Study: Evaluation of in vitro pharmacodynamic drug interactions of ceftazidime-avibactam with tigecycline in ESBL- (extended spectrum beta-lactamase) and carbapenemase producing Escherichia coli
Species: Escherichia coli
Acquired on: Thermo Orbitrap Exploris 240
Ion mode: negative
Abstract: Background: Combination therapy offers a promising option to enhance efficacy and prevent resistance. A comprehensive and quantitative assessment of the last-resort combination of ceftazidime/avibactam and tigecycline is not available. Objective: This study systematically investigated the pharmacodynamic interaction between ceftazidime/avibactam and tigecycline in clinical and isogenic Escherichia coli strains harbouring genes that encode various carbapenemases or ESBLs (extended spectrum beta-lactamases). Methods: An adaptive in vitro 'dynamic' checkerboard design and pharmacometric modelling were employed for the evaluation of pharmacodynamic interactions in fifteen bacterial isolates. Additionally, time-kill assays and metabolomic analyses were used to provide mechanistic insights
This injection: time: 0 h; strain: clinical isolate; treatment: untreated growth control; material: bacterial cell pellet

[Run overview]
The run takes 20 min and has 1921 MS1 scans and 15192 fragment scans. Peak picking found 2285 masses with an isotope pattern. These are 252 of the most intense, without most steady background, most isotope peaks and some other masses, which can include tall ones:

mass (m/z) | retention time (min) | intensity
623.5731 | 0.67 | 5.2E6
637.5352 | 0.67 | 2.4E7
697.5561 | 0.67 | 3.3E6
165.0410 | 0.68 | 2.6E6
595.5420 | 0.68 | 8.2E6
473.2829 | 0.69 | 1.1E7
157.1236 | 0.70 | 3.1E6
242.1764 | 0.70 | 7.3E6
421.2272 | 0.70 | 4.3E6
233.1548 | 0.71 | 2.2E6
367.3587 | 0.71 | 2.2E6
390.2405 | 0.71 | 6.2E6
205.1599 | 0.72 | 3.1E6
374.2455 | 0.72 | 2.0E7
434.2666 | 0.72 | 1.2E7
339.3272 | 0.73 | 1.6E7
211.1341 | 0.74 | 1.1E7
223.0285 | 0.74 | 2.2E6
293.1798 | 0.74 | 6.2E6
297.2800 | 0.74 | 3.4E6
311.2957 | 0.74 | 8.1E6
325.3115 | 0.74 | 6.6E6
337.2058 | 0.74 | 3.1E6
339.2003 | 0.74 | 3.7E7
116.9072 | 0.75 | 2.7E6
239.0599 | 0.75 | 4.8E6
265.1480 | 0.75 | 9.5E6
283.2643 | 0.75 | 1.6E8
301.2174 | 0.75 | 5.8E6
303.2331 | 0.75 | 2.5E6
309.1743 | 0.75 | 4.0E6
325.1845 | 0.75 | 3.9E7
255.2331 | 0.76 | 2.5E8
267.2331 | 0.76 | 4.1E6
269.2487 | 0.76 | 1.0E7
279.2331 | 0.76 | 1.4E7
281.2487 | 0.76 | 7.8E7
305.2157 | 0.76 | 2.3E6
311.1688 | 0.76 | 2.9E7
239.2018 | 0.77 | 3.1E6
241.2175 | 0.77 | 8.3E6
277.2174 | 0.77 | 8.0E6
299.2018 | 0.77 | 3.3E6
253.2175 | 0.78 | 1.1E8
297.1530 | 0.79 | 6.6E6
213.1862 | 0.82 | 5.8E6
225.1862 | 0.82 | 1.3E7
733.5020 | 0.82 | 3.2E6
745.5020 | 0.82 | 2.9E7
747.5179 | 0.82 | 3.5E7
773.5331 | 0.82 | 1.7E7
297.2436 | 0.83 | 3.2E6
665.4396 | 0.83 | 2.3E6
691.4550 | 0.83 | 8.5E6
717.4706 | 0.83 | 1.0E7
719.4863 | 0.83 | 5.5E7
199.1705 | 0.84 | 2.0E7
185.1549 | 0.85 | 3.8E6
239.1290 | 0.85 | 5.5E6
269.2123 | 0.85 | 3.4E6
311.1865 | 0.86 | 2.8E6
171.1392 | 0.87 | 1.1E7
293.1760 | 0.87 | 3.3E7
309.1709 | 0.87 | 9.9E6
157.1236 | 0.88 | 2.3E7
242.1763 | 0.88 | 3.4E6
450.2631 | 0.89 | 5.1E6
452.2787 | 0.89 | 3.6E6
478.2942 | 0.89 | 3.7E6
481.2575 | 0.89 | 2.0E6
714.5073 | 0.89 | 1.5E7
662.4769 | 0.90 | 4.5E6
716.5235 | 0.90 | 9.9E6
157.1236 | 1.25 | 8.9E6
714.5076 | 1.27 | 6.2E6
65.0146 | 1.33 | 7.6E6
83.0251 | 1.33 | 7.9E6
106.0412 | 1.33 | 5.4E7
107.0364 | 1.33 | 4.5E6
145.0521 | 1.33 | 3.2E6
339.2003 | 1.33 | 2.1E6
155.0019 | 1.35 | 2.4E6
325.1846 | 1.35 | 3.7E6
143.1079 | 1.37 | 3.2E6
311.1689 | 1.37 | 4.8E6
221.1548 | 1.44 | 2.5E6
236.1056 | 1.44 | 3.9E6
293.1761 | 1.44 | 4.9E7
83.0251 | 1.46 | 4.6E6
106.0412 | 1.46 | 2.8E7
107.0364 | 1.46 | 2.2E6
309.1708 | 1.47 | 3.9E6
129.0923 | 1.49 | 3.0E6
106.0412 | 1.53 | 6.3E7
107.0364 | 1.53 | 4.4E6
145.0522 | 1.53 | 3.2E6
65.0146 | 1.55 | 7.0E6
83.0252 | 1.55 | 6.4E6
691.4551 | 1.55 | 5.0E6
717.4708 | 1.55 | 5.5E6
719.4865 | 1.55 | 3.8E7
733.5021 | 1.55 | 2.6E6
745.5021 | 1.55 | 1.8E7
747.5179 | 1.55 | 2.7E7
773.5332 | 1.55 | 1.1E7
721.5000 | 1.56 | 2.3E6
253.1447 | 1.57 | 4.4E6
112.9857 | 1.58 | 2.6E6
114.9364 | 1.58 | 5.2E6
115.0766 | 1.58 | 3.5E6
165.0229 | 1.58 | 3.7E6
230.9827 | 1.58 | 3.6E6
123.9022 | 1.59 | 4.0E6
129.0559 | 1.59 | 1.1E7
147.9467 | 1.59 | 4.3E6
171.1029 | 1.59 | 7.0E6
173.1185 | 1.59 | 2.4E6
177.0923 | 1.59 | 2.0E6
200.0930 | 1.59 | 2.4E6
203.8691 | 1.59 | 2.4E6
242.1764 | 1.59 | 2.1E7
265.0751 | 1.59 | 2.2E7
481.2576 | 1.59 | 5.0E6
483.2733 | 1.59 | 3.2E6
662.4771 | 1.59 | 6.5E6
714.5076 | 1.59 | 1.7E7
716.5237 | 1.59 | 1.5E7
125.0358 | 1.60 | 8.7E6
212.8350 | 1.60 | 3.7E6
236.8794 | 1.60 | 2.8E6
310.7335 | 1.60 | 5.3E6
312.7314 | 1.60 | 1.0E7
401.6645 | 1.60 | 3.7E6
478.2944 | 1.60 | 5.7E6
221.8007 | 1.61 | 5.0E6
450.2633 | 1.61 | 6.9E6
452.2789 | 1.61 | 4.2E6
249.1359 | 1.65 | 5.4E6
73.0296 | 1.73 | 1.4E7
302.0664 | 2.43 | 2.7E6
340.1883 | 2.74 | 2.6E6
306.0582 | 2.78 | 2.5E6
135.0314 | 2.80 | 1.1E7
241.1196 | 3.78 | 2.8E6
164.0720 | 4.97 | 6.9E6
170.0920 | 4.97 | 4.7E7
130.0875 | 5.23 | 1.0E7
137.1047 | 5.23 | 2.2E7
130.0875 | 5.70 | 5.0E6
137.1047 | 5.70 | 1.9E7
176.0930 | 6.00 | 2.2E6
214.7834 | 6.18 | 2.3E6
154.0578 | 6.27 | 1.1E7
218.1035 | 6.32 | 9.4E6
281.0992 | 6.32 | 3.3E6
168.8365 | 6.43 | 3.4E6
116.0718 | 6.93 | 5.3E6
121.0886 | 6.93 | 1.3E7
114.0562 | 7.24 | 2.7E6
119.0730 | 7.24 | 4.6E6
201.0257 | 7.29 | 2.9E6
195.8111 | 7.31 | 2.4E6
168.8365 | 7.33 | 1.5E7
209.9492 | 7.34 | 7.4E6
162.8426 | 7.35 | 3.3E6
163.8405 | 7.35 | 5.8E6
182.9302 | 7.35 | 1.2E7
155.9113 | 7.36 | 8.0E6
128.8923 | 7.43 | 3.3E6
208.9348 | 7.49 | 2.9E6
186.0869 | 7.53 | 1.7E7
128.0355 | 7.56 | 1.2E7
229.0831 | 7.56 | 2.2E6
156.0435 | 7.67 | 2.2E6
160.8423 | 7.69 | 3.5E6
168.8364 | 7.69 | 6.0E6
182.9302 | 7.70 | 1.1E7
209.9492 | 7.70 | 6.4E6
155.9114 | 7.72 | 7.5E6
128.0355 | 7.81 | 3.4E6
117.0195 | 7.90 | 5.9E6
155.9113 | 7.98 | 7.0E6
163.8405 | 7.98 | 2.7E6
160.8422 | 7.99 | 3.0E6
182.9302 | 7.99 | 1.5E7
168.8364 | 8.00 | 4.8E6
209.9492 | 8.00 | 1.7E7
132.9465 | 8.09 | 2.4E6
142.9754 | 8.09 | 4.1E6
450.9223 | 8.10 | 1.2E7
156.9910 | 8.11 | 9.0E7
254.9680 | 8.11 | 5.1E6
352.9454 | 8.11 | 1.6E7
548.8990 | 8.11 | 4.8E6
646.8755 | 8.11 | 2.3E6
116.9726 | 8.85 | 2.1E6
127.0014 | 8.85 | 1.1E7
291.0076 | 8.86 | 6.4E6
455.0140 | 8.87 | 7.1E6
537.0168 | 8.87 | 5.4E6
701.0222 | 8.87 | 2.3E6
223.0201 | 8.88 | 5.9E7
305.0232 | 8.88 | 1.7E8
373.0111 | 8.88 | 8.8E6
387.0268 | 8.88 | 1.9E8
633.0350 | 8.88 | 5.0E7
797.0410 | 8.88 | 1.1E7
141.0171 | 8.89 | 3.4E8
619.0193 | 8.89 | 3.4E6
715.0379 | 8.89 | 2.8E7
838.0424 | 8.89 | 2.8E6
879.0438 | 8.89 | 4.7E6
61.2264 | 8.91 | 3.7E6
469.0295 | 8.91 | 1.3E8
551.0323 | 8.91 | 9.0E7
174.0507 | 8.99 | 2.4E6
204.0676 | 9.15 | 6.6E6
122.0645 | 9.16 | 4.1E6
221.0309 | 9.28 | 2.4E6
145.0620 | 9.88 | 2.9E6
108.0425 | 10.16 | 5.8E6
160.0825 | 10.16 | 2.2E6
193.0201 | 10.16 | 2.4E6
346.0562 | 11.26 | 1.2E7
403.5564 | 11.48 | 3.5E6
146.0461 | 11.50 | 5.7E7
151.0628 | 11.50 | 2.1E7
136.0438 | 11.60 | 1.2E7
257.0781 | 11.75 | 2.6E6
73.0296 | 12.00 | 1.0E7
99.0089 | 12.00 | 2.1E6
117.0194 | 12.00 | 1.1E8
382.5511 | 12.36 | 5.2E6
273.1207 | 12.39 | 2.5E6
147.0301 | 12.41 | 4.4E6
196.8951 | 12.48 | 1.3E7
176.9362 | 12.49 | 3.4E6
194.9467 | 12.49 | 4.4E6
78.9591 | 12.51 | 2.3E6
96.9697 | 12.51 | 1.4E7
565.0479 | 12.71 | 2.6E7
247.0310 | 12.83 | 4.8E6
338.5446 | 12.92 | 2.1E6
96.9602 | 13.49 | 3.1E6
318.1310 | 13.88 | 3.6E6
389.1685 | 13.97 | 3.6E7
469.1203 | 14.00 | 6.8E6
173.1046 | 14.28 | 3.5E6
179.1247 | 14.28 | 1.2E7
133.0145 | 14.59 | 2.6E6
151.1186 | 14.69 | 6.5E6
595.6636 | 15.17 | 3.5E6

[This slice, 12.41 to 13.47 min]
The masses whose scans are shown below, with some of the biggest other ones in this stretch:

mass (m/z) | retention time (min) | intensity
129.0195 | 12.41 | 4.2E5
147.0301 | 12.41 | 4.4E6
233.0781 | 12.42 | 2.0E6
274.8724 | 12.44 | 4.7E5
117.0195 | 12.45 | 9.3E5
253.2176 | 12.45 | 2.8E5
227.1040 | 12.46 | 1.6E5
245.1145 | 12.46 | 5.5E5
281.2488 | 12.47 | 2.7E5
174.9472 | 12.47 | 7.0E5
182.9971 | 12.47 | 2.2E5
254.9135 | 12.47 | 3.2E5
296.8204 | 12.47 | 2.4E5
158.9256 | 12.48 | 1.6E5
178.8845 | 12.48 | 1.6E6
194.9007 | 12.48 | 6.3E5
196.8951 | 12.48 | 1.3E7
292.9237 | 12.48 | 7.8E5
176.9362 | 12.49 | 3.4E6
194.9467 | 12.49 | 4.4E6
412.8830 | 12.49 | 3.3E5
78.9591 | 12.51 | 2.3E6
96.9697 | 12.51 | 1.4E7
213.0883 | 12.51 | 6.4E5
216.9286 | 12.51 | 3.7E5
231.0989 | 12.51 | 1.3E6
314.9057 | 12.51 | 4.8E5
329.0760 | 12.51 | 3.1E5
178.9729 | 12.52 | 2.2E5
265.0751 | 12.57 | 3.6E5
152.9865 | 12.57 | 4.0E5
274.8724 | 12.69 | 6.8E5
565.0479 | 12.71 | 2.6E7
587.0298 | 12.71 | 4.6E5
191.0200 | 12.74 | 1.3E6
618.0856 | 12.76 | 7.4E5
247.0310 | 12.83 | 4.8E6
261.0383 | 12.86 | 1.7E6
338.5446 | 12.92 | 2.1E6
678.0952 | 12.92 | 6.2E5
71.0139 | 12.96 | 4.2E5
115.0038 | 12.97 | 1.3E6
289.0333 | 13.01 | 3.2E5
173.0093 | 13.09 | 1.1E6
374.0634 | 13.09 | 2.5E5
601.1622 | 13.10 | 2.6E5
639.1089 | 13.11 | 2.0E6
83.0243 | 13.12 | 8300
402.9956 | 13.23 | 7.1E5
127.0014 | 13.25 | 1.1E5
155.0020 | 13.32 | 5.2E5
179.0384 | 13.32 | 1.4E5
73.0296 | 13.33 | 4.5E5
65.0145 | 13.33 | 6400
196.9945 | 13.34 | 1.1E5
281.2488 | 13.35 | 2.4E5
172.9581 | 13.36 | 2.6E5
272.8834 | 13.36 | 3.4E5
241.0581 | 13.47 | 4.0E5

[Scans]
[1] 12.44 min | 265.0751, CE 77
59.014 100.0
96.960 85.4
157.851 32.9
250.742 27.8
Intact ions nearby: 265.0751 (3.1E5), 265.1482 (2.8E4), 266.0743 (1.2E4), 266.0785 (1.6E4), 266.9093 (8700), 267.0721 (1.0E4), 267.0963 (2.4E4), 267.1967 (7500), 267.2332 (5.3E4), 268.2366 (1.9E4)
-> Best ion formula, uncertain: C10H17O6S-.
Fragment ions:
m/z 96.960 HO4S- (C10H16O2 lost)
m/z 59.014 C2H3O2-

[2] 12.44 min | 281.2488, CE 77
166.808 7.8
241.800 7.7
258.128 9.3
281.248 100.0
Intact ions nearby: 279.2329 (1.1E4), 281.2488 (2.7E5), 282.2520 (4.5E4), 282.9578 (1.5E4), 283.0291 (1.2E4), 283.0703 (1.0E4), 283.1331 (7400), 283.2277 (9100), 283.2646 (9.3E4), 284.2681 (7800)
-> Ion formula C18H33O2-; adduct and structure open.

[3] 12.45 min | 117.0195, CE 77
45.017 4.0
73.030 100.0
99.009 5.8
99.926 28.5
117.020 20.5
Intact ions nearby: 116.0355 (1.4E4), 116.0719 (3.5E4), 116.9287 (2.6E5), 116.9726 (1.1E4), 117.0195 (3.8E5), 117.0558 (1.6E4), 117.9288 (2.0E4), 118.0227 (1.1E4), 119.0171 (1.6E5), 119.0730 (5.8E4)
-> [M-H]- of C4H6O4; best candidate, uncertain: Succinic acid, O=C(O)CCC(=O)O.
Candidates for C4H6O4 [M-H]-, with the chance of each:
Succinic acid, O=C(O)CCC(=O)O, p=0.60
something else, p=0.40
Fragment ions:
m/z 117.020 C4H5O4- precursor
m/z 99.009 C4H3O3- (H2O lost)
m/z 73.030 C3H5O2- (CO2 lost)

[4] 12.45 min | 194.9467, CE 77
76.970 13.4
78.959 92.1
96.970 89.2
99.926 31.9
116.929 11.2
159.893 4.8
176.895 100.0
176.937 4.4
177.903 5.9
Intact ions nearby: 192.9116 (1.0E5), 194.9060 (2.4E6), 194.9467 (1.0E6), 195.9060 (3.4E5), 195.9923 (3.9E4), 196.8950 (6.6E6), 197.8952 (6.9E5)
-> Likely inorganic or metal-containing ion. The spectrum may be mixed.

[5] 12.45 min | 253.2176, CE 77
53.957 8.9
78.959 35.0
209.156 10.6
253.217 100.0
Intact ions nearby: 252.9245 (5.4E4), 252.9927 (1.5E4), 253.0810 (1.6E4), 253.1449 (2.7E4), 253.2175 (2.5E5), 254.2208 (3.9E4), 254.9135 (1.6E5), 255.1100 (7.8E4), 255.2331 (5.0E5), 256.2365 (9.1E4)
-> Ion C16H29O2-, likely [M-H]- of C16H30O2; structure open.

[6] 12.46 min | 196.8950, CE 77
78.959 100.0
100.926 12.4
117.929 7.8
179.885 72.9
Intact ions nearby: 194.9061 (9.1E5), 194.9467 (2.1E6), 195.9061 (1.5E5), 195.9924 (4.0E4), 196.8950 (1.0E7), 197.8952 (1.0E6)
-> Likely inorganic or metal-containing ion.

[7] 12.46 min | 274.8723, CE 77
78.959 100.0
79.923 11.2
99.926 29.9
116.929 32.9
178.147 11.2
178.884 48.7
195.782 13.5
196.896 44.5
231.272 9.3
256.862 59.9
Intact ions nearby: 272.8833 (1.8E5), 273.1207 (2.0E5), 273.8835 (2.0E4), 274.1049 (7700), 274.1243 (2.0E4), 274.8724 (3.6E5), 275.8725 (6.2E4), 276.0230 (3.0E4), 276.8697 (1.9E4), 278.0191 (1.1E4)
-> Likely inorganic or metal-containing ion.

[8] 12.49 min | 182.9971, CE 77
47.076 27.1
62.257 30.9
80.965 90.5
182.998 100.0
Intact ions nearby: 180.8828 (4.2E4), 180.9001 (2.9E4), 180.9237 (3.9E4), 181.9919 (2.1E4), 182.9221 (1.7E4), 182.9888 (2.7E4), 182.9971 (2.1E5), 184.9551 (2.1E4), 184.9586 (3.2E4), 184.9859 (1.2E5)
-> Ion formula C4H7O6S-; adduct and structure open. This scan alone may not settle the call.
Fragment ions:
m/z 182.998 C4H7O6S- precursor
m/z 80.965 HO3S- (C4H6O3 lost)

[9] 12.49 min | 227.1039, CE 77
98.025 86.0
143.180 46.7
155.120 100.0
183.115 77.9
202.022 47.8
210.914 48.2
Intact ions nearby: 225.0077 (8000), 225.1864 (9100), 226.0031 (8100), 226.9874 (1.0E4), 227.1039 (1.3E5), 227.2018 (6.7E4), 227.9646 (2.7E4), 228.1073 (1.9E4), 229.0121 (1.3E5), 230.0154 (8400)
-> Ion C10H15N2O4-, likely [M-H]- of C10H16N2O4; structure open. Likely class: Carboxylic acids and derivatives.
Fragment ions:
m/z 183.115 C9H15N2O2- (CO2 lost)
m/z 155.120 C8H15N2O- (C2O3 lost)
m/z 98.025 C4H4NO2- (C6H11NO2 lost)

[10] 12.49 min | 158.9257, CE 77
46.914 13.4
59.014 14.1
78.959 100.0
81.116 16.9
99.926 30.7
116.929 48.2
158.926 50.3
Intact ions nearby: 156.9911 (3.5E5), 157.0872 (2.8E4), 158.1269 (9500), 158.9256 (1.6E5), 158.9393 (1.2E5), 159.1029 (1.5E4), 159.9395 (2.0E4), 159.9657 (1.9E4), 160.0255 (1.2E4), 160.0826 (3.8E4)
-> Likely inorganic or metal-containing ion. This scan alone may not settle the call.

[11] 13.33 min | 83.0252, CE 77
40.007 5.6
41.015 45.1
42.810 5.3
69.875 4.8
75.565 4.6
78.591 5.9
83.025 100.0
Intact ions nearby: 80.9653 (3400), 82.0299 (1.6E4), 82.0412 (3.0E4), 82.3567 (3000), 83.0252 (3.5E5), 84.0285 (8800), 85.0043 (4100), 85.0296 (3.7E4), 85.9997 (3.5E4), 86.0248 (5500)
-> Ion C3H3N2O-, likely [M-H]- of C3H4N2O; structure open.
Candidates for C3H4N2O [M-H]-, with the chance of each:
N-cyanoacetamide, CC(=O)NC#N, p=0.45
something else, p=0.55

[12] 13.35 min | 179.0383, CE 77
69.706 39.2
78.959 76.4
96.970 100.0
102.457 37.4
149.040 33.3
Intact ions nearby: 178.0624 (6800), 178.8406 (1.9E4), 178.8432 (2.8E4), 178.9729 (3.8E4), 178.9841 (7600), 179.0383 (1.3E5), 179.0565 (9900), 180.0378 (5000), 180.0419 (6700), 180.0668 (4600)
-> Best ion formula, uncertain: C6H11O4S-. This scan alone may not settle the call. Some main peaks are unassigned, so the spectrum may be mixed.

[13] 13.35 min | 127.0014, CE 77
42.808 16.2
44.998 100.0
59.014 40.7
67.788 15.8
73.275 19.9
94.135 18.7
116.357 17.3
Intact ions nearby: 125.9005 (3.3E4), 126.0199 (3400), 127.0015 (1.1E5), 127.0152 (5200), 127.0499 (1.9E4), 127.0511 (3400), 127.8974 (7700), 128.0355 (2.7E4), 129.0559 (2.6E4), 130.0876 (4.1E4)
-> Probably not a sample metabolite as such: salt cluster ion, C3H4O4Na-.

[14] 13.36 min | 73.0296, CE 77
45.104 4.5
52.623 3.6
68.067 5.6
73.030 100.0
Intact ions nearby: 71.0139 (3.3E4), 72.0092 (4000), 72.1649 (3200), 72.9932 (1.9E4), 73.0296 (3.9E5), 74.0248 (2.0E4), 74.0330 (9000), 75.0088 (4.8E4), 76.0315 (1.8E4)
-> Best ion formula, uncertain: C3H5O2-. This scan alone may not settle the call.

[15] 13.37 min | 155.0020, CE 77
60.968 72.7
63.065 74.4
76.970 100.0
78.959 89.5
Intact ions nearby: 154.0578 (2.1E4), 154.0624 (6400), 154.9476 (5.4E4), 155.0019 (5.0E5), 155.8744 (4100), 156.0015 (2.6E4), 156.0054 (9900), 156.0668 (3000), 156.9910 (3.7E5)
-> Best ion formula, uncertain: C3H7O5S-.

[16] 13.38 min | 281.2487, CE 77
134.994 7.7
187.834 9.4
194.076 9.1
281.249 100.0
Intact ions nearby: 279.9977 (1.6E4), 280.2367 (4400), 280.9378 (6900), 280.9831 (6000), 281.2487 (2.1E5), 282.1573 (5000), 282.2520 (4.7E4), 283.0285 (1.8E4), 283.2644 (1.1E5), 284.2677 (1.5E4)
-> Ion formula C18H33O2-; adduct and structure open.

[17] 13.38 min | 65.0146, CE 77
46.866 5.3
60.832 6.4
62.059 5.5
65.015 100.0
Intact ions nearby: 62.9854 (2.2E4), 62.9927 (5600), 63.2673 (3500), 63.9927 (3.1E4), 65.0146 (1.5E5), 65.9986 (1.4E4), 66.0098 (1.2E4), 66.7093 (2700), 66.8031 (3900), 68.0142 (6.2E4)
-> Best ion formula, uncertain: C3HN2-. This scan alone may not settle the call.

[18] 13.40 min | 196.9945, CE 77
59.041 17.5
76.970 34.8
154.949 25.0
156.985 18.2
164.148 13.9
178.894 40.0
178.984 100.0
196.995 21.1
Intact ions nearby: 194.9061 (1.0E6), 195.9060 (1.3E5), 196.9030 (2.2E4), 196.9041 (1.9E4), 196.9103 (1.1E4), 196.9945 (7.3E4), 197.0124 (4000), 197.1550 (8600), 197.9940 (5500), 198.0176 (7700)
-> Likely inorganic or metal-containing ion.

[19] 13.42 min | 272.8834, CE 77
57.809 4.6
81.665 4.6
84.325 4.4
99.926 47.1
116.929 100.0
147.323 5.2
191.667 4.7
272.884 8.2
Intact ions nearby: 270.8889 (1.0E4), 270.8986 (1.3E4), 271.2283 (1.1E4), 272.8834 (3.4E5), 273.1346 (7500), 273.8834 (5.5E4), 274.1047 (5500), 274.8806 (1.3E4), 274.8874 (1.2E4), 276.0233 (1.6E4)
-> Likely inorganic or metal-containing ion. This scan alone may not settle the call.

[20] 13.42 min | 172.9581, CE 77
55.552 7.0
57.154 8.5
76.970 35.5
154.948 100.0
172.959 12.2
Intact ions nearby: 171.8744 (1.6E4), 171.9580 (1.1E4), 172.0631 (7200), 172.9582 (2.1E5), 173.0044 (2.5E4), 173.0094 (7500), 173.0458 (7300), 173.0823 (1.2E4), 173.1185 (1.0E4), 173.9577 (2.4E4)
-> Best ion formula, uncertain: C2H5O5S2-. This scan alone may not settle the call.
Fragment ions:
m/z 172.959 C2H5O5S2- precursor
m/z 154.948 C2H3O4S2- (H2O lost)
m/z 76.970 CHO2S- (CH4O3S lost)

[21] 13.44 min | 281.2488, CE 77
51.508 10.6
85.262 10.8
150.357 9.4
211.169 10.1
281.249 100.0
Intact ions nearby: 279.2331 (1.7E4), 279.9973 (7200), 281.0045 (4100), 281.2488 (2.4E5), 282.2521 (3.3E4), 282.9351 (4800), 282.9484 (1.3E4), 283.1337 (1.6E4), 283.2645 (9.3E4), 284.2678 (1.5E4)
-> Ion formula C18H33O2-; adduct and structure open. This scan alone may not settle the call.

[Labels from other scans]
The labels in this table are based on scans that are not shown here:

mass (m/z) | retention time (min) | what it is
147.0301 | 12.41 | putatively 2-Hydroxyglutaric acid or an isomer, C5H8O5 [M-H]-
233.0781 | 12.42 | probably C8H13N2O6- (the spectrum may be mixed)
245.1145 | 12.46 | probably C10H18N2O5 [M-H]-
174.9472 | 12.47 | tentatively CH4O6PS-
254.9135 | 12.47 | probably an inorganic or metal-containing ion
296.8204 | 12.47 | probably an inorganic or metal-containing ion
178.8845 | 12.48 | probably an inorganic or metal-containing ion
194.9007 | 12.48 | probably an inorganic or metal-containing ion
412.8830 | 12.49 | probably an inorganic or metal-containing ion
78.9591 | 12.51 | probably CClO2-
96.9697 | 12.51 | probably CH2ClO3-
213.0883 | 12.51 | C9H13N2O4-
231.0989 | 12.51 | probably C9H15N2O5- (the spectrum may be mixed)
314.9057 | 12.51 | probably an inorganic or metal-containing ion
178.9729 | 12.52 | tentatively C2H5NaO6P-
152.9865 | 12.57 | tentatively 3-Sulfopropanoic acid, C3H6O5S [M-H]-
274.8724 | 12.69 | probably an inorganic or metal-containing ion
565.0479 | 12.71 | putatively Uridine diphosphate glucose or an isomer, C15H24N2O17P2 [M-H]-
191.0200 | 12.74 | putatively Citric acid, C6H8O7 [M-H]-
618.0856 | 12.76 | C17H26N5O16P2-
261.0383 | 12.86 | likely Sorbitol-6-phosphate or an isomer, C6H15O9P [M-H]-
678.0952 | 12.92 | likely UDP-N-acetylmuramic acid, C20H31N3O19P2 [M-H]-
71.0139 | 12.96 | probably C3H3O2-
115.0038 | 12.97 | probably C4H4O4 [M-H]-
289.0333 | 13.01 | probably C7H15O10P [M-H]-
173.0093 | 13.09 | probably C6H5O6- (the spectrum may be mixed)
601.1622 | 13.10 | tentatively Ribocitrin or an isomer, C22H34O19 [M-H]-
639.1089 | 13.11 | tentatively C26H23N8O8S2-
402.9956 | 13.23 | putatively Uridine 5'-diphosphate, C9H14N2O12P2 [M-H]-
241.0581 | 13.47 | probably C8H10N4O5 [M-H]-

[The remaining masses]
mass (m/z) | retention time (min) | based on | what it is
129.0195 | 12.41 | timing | probably [M-H-H2O]- of the molecule that gives 147.0301 (putatively 2-Hydroxyglutaric acid or an isomer)
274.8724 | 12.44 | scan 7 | probably an inorganic or metal-containing ion
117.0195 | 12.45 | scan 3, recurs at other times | tentatively Succinic acid, C4H6O4 [M-H]- (perhaps background, or a peak's tail)
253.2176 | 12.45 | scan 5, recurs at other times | probably C16H30O2 [M-H]- (perhaps background, or a peak's tail)
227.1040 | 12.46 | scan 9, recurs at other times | probably C10H16N2O4 [M-H]- (perhaps background, or a peak's tail)
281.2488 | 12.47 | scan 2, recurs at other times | probably C18H33O2- (perhaps background, or a peak's tail)
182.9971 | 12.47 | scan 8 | probably C4H7O6S-
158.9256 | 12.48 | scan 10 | probably an inorganic or metal-containing ion
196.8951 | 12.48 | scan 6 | probably an inorganic or metal-containing ion
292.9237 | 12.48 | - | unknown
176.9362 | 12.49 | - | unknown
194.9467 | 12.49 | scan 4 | probably an inorganic or metal-containing ion
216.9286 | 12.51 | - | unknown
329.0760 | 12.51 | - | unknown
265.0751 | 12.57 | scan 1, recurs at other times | tentatively C10H17O6S- (perhaps background, or a peak's tail)
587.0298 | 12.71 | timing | probably [M+Na-2H]- of the molecule that gives 565.0479 (putatively Uridine diphosphate glucose or an isomer)
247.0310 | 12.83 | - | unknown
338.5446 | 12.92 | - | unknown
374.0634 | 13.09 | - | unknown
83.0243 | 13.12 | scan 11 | probably C3H4N2O [M-H]-
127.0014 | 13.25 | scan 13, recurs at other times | probably a salt cluster ion (perhaps background, or a peak's tail)
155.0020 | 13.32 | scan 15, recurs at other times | tentatively C3H7O5S- (perhaps background, or a peak's tail)
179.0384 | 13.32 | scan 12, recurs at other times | tentatively C6H11O4S- (the spectrum may be mixed) (perhaps background, or a peak's tail)
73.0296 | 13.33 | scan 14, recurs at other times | tentatively C3H5O2- (perhaps background, or a peak's tail)
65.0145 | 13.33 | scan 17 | tentatively C3HN2-
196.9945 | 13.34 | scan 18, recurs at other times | probably an inorganic or metal-containing ion (perhaps background, or a peak's tail)
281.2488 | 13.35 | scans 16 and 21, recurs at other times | probably C18H33O2- (perhaps background, or a peak's tail)
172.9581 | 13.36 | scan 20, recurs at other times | tentatively C2H5O5S2- (perhaps background, or a peak's tail)
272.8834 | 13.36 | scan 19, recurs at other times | probably an inorganic or metal-containing ion (perhaps background, or a peak's tail)

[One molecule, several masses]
- At 12.41 min, 2 masses probably come from one molecule, putatively 2-Hydroxyglutaric acid or an isomer (C5H8O5): 147.0301 [M-H]- and 129.0195 [M-H-H2O]-.
- At 12.71 min, 2 masses probably come from one molecule, putatively Uridine diphosphate glucose or an isomer (C15H24N2O17P2): 565.0479 [M-H]- and 587.0298 [M+Na-2H]-.